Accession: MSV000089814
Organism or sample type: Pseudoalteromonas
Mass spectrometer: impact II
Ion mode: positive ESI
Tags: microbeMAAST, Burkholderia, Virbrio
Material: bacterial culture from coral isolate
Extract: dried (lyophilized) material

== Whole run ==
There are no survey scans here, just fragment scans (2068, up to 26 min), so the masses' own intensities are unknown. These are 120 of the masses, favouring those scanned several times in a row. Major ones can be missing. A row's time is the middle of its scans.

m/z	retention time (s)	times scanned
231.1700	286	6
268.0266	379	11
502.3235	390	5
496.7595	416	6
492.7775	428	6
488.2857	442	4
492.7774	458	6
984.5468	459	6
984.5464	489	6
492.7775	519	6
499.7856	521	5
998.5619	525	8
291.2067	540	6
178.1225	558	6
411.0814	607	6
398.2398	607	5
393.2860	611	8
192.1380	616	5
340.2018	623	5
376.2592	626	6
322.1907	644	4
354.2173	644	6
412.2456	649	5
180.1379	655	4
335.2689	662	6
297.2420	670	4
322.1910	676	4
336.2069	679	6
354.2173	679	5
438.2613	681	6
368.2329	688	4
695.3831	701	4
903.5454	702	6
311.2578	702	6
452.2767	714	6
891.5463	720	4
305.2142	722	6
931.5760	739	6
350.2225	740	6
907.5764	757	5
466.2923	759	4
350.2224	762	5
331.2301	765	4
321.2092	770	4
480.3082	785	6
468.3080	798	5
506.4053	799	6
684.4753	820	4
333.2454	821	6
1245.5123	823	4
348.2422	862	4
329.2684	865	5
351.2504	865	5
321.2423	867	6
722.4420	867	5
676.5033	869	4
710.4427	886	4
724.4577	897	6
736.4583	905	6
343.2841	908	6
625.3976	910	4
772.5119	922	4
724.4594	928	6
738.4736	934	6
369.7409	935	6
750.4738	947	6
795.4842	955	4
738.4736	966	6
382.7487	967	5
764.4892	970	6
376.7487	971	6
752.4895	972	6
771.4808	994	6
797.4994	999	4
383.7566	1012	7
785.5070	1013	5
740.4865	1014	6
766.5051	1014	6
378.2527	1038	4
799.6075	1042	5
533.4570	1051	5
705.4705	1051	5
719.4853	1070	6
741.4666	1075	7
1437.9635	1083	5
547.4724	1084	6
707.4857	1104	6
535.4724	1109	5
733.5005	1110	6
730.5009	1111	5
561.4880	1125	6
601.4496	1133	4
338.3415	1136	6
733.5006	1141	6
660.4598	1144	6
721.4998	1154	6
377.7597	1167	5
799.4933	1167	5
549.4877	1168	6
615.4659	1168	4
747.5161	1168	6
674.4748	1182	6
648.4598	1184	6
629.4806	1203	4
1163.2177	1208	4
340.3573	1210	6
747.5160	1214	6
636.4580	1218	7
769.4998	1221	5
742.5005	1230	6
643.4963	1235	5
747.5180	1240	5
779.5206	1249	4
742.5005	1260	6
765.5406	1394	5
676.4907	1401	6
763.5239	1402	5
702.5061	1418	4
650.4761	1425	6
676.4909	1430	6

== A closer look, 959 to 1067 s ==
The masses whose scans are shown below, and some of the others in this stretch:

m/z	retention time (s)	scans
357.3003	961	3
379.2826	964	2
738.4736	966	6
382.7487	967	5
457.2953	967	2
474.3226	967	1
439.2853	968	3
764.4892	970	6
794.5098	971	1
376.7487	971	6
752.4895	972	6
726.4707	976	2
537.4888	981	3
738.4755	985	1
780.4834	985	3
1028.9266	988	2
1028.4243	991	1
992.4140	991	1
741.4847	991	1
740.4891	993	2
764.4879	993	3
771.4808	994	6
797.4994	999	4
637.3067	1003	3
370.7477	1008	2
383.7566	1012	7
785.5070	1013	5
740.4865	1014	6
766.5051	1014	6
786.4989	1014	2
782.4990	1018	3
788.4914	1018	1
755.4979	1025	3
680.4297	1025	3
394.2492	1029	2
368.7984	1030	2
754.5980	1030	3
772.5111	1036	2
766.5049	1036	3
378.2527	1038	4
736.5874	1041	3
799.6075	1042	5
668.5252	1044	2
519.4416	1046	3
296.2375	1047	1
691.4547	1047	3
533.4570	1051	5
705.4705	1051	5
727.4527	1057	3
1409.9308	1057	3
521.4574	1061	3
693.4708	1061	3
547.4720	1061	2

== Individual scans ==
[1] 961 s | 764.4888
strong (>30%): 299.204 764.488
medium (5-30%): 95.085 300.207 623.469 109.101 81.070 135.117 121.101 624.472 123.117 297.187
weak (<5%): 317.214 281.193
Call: Mass differences fit C2H8NO4P to 623.469. Small ions: 135.117 C10H15+, 123.117 C9H15+, 121.101 C9H13+, 109.101 C8H13+, 95.085 C7H11+, 81.070 C6H9+.

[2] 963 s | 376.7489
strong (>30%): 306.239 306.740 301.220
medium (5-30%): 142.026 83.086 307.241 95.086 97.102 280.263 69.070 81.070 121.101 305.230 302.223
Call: Small ions: 121.101 C9H13+, 95.086 C7H11+, 83.086 C6H11+, 69.070 C5H9+.

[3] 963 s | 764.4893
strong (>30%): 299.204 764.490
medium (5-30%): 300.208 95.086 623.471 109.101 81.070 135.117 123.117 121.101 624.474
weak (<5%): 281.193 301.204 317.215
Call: Mass differences fit C2H8NO4P to 623.471. Small ions: 135.117 C10H15+, 123.117 C9H15+, 121.101 C9H13+, 109.101 C8H13+, 95.086 C7H11+, 81.070 C6H9+.

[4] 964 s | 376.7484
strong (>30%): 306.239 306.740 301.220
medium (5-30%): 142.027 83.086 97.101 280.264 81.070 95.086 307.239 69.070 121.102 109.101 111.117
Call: Small ions: 121.102 C9H13+, 111.117 C8H15+, 109.101 C8H13+, 97.101 C7H13+, 95.086 C7H11+, 83.086 C6H11+, 81.070 C6H9+, 69.070 C5H9+.

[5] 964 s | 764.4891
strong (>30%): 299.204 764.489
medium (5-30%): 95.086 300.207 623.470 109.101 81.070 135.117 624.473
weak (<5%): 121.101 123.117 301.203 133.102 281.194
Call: Mass differences fit C2H8NO4P to 623.470. Small ions: 135.117 C10H15+, 109.101 C8H13+, 95.086 C7H11+, 81.070 C6H9+.

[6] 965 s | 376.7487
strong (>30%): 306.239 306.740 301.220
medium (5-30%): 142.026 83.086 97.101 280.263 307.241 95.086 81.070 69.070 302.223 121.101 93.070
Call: Small ions: 121.101 C9H13+, 97.101 C7H13+, 95.086 C7H11+, 93.070 C7H9+, 83.086 C6H11+, 81.070 C6H9+, 69.070 C5H9+.

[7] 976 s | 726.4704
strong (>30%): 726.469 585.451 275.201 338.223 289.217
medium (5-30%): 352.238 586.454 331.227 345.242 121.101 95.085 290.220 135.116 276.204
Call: Likely the lipid PE 34:5;O (C39H68NO9P, [M+H]+). Estimated probability 0.76.
Annotated peaks: 726.469 precursor; 585.451 C37H61O5+; 345.242 C22H33O3+; 338.223 C23H30O2+•; 331.227 C21H31O3+; 275.201 C18H27O2+; 135.116 C10H15+; 121.101 C9H13+; 95.085 C7H11+

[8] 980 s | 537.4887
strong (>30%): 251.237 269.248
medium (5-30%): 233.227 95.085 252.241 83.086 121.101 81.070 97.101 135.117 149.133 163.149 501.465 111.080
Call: The ion is C34H65O4+. Estimated probability 1.00.
Annotated peaks: 501.465 C34H61O2+; 269.248 C17H33O2+; 251.237 C17H31O+; 163.149 C12H19+; 149.133 C11H17+; 135.117 C10H15+; 121.101 C9H13+; 111.080 C7H11O+; 97.101 C7H13+; 95.085 C7H11+; 83.086 C6H11+; 81.070 C6H9+

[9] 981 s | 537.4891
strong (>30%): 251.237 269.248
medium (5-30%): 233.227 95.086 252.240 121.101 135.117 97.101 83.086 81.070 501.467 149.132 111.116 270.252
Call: The ion is C34H65O4+. Estimated probability 1.00.
Annotated peaks: 501.467 C34H61O2+; 269.248 C17H33O2+; 251.237 C17H31O+; 233.227 C17H29+; 149.132 C11H17+; 135.117 C10H15+; 121.101 C9H13+; 111.116 C8H15+; 97.101 C7H13+; 95.086 C7H11+; 83.086 C6H11+; 81.070 C6H9+

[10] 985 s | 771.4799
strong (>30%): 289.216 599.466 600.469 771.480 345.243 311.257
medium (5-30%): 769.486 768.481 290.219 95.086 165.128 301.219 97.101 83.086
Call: Small ions: 165.128 C11H17O+, 97.101 C7H13+, 95.086 C7H11+, 83.086 C6H11+.

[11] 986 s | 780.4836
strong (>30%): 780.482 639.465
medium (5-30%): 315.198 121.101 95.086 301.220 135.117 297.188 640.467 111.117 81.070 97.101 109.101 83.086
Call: Mass differences fit C2H8NO4P to 639.465. Small ions: 135.117 C10H15+, 121.101 C9H13+, 111.117 C8H15+, 109.101 C8H13+, 97.101 C7H13+, 95.086 C7H11+, 83.086 C6H11+, 81.070 C6H9+.

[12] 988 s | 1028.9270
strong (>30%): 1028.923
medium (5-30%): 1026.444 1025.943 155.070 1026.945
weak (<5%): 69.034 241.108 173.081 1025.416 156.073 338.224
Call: Small ions: 173.081 C8H13O4+, 155.070 C8H11O3+, 69.034 C4H5O+.

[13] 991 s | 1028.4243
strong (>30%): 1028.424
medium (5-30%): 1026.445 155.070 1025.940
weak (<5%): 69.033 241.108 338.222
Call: Small ions: 155.070 C8H11O3+, 69.033 C4H5O+.

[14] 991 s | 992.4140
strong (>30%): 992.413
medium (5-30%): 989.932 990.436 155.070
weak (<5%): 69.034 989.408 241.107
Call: Small ions: 155.070 C8H11O3+, 69.034 C4H5O+.

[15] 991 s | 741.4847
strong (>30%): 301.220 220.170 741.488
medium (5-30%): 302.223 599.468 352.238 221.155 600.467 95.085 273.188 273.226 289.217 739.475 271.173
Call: Mass differences fit C2H8NO4P to 600.467. Small ions: 95.085 C7H11+.

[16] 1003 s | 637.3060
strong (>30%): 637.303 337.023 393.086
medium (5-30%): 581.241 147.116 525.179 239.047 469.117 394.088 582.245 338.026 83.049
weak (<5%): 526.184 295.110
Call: Ion formula probably C33H51O8P2+. Estimated probability 0.58.
Structure candidates for C33H50O8P2 [M+H]+, most likely first: CC(C)(C)c1ccc(OP2(=O)OCC3(CO2)COP(=O)(Oc2ccc(C(C)(C)C)cc2C(C)(C)C)OC3)c(C(C)(C)C)c1 (0.47); something else (0.53)
Annotated peaks: 637.303 precursor; 581.241 C29H43O8P2+; 525.179 C25H35O8P2+; 469.117 C21H27O8P2+; 393.086 C15H23O8P2+; 337.023 C11H15O8P2+; 295.110 C15H20O4P+; 239.047 C11H12O4P+; 147.116 C11H15+; 83.049 C5H7O+

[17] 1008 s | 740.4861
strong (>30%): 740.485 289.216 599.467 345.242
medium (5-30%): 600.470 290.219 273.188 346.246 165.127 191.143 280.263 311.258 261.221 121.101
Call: Ion formula probably C40H71NO9P+.
Annotated peaks: 740.485 precursor; 599.467 C38H63O5+; 345.242 C22H33O3+; 311.258 C19H35O3+; 289.216 C19H29O2+; 280.263 C18H34NO+; 261.221 C18H29O+; 191.143 C13H19O+; 165.127 C11H17O+; 121.101 C9H13+

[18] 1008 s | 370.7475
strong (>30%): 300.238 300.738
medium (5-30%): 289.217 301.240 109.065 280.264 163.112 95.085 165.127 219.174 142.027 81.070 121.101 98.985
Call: Small ions: 163.112 C11H15O+, 121.101 C9H13+, 109.065 C7H9O+, 95.085 C7H11+, 81.070 C6H9+.

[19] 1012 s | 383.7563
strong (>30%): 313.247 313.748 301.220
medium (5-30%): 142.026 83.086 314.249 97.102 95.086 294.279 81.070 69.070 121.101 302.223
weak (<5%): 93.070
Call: Small ions: 121.101 C9H13+, 97.102 C7H13+, 95.086 C7H11+, 83.086 C6H11+, 81.070 C6H9+, 69.070 C5H9+.

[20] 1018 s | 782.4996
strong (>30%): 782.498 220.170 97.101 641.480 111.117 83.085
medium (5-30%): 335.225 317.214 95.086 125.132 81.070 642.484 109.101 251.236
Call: Mass differences fit C2H8NO4P to 641.480. Small ions: 125.132 C9H17+, 111.117 C8H15+, 109.101 C8H13+, 97.101 C7H13+, 95.086 C7H11+, 83.085 C6H11+, 81.070 C6H9+.

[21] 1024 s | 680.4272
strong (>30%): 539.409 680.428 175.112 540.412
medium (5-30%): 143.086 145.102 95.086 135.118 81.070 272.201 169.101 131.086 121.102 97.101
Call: Fragments are those of a phosphatidylethanolamine. Mass fits PE 32:6, C37H62NO8P, as [M+H]+.
Annotated peaks: 680.428 precursor; 539.409 C35H55O4+; 272.201 C18H26NO+; 175.112 C12H15O+; 169.101 C13H13+; 145.102 C11H13+; 143.086 C11H11+; 135.118 C10H15+; 131.086 C10H11+; 121.102 C9H13+; 97.101 C7H13+; 95.086 C7H11+; 81.070 C6H9+

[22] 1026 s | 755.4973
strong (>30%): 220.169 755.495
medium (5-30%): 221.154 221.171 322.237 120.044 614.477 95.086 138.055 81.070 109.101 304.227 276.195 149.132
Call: Small ions: 149.132 C11H17+, 138.055 C7H8NO2+, 109.101 C8H13+, 95.086 C7H11+, 81.070 C6H9+.

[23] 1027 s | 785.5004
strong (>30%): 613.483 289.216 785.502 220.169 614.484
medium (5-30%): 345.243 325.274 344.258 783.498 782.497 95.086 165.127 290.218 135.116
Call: Likely formula C40H74O13 ([M+Na]+, ion C40H74NaO13+). A better scan would help confirm this. Estimated probability 0.71.
Structure candidates for C40H74O13 [M+Na]+, most likely first: CCCCCCCCCCCC(CC(=O)O)OC(=O)CC(CCCCCCCCCCC)OC1OC(C)C(O)C(O)C1OC1OC(C)C(O)C(O)C1O (0.44); something else (0.56)
Annotated peaks: 613.483 C39H65O5+; 345.243 C22H33O3+; 325.274 C20H37O3+; 289.216 C19H29O2+; 165.127 C11H17O+; 135.116 C10H15+; 95.086 C7H11+

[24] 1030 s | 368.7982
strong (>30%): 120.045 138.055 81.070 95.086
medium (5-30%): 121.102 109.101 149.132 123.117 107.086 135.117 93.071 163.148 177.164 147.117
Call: Small ions: 163.148 C12H19+, 149.132 C11H17+, 147.117 C11H15+, 138.055 C7H8NO2+, 123.117 C9H15+, 121.102 C9H13+, 109.101 C8H13+, 107.086 C8H11+, 95.086 C7H11+, 81.070 C6H9+.

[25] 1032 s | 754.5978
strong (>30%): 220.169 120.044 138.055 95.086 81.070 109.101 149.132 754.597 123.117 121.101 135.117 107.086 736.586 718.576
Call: Mass differences fit H2O to 736.586, 2 H2O to 718.576. Small ions: 149.132 C11H17+, 138.055 C7H8NO2+, 135.117 C10H15+, 123.117 C9H15+, 121.101 C9H13+, 109.101 C8H13+, 107.086 C8H11+, 95.086 C7H11+, 81.070 C6H9+.

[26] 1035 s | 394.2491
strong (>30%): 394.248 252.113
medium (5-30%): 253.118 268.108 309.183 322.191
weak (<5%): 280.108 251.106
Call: Ranked ion formulas (unconfirmed): C24H32N3O2+, score 0.35.

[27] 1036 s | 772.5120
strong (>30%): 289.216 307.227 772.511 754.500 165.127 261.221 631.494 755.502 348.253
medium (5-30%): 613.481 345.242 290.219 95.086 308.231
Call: Mass differences fit H2O to 754.500, C2H8NO4P to 631.494. Small ions: 165.127 C11H17O+, 95.086 C7H11+.

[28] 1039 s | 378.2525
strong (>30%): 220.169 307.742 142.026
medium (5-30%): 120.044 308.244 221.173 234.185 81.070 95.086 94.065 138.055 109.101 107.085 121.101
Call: Small ions: 138.055 C7H8NO2+, 121.101 C9H13+, 109.101 C8H13+, 107.085 C8H11+, 95.086 C7H11+, 94.065 C6H8N+, 81.070 C6H9+.

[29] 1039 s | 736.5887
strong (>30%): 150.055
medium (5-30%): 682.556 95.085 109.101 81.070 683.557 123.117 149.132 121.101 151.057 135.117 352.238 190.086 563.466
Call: Mass differences fit 3 H2O to 682.556. Small ions: 149.132 C11H17+, 135.117 C10H15+, 123.117 C9H15+, 121.101 C9H13+, 109.101 C8H13+, 95.085 C7H11+, 81.070 C6H9+. Ranked ion formulas (unconfirmed): C47H78NO5+, score 0.14.

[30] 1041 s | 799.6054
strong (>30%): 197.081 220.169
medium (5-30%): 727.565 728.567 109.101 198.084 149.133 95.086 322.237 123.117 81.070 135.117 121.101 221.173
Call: Small ions: 149.133 C11H17+, 135.117 C10H15+, 123.117 C9H15+, 121.101 C9H13+, 109.101 C8H13+, 95.086 C7H11+, 81.070 C6H9+.

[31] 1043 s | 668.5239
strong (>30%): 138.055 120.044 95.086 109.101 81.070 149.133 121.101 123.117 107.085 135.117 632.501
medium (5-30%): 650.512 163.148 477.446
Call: Ion formula probably C42H70NO5+. Estimated probability 0.69.
Annotated peaks: 650.512 C42H68NO4+; 632.501 C42H66NO3+; 477.446 C35H57+; 163.148 C12H19+; 149.133 C11H17+; 138.055 C7H8NO2+; 135.117 C10H15+; 123.117 C9H15+; 121.101 C9H13+; 120.044 C7H6NO+; 109.101 C8H13+; 107.085 C8H11+; 95.086 C7H11+; 81.070 C6H9+

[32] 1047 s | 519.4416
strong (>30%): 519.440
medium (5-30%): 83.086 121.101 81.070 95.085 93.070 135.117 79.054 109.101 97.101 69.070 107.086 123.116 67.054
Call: Likely formula C33H60O5 ([M+H-H2O]+, ion C33H59O4+). Estimated probability 0.90.
Annotated peaks: 519.440 precursor; 135.117 C10H15+; 121.101 C9H13+; 109.101 C8H13+; 107.086 C8H11+; 97.101 C7H13+; 95.085 C7H11+; 93.070 C7H9+; 83.086 C6H11+; 81.070 C6H9+; 79.054 C6H7+; 69.070 C5H9+; 67.054 C5H7+

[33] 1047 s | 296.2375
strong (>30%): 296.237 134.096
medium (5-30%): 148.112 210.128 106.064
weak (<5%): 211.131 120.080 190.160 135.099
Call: Likely formula C21H29N ([M+H]+, ion C21H30N+). Estimated probability 0.97.
Annotated peaks: 296.237 precursor; 210.128 C15H16N+; 190.160 C13H20N+; 148.112 C10H14N+; 134.096 C9H12N+; 120.080 C8H10N+; 106.064 C7H8N+

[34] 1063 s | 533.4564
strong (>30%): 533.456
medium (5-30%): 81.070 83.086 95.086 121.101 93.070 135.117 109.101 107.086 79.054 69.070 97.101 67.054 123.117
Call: Ion formula probably C34H61O4+. Estimated probability 0.74.
Annotated peaks: 533.456 precursor; 135.117 C10H15+; 123.117 C9H15+; 121.101 C9H13+; 109.101 C8H13+; 107.086 C8H11+; 97.101 C7H13+; 95.086 C7H11+; 93.070 C7H9+; 83.086 C6H11+; 81.070 C6H9+; 79.054 C6H7+; 69.070 C5H9+; 67.054 C5H7+

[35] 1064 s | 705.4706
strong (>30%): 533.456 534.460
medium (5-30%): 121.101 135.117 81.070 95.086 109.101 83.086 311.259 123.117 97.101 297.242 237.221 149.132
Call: Likely formula C37H69O10P ([M+H]+, ion C37H70O10P+). Estimated probability 0.94.
Annotated peaks: 533.456 C34H61O4+; 297.242 C18H33O3+; 237.221 C16H29O+; 149.132 C11H17+; 135.117 C10H15+; 123.117 C9H15+; 121.101 C9H13+; 109.101 C8H13+; 97.101 C7H13+; 95.086 C7H11+; 83.086 C6H11+; 81.070 C6H9+

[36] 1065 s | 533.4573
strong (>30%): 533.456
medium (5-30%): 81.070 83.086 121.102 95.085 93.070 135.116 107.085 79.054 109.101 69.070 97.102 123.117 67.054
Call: Ion formula probably C34H61O4+.
Annotated peaks: 533.456 precursor; 135.116 C10H15+; 123.117 C9H15+; 121.102 C9H13+; 109.101 C8H13+; 107.085 C8H11+; 97.102 C7H13+; 95.085 C7H11+; 93.070 C7H9+; 83.086 C6H11+; 81.070 C6H9+; 79.054 C6H7+; 69.070 C5H9+; 67.054 C5H7+

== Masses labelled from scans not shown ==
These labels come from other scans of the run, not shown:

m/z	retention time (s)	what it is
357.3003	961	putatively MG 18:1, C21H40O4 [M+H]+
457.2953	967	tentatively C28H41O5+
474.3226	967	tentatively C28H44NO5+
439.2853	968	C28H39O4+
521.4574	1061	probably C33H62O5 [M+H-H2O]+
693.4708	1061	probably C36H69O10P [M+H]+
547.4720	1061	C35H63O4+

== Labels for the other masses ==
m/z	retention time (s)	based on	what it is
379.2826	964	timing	probably [M+Na]+ of the molecule that gives 357.3003 (putatively MG 18:1)
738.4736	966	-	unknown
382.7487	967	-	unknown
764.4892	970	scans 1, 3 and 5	unknown
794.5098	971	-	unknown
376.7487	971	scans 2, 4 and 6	unknown
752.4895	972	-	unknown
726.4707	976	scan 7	likely PE 34:5;O, C39H68NO9P [M+H]+
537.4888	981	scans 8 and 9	C34H65O4+
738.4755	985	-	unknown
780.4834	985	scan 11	unknown
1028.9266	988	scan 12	unknown
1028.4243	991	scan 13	unknown
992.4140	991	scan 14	unknown
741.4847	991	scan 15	unknown
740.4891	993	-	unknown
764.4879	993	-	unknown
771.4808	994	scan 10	unknown
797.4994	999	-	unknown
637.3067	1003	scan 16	tentatively C33H51O8P2+
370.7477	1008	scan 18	unknown
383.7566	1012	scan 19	unknown
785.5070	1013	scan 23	probably C40H74O13 [M+Na]+
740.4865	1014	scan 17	tentatively C40H71NO9P+
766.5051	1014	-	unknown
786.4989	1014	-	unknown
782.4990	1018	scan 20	unknown
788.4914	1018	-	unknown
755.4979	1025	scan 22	unknown
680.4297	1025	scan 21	PE 32:6, C37H62NO8P [M+H]+
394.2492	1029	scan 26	unknown
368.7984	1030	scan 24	unknown
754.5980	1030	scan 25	unknown
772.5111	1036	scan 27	unknown
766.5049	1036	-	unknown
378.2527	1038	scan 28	unknown
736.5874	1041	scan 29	unknown
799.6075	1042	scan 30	unknown
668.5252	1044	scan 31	tentatively C42H70NO5+
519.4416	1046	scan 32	probably C33H60O5 [M+H-H2O]+
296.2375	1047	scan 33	probably C21H29N [M+H]+
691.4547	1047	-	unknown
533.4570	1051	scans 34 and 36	tentatively C34H61O4+
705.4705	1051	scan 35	probably C37H69O10P [M+H]+
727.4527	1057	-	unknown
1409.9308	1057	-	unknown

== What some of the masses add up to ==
- At 961 s, 2 masses probably come from one molecule, putatively MG 18:1 (C21H40O4): 357.3003 [M+H]+ and 379.2826 [M+Na]+.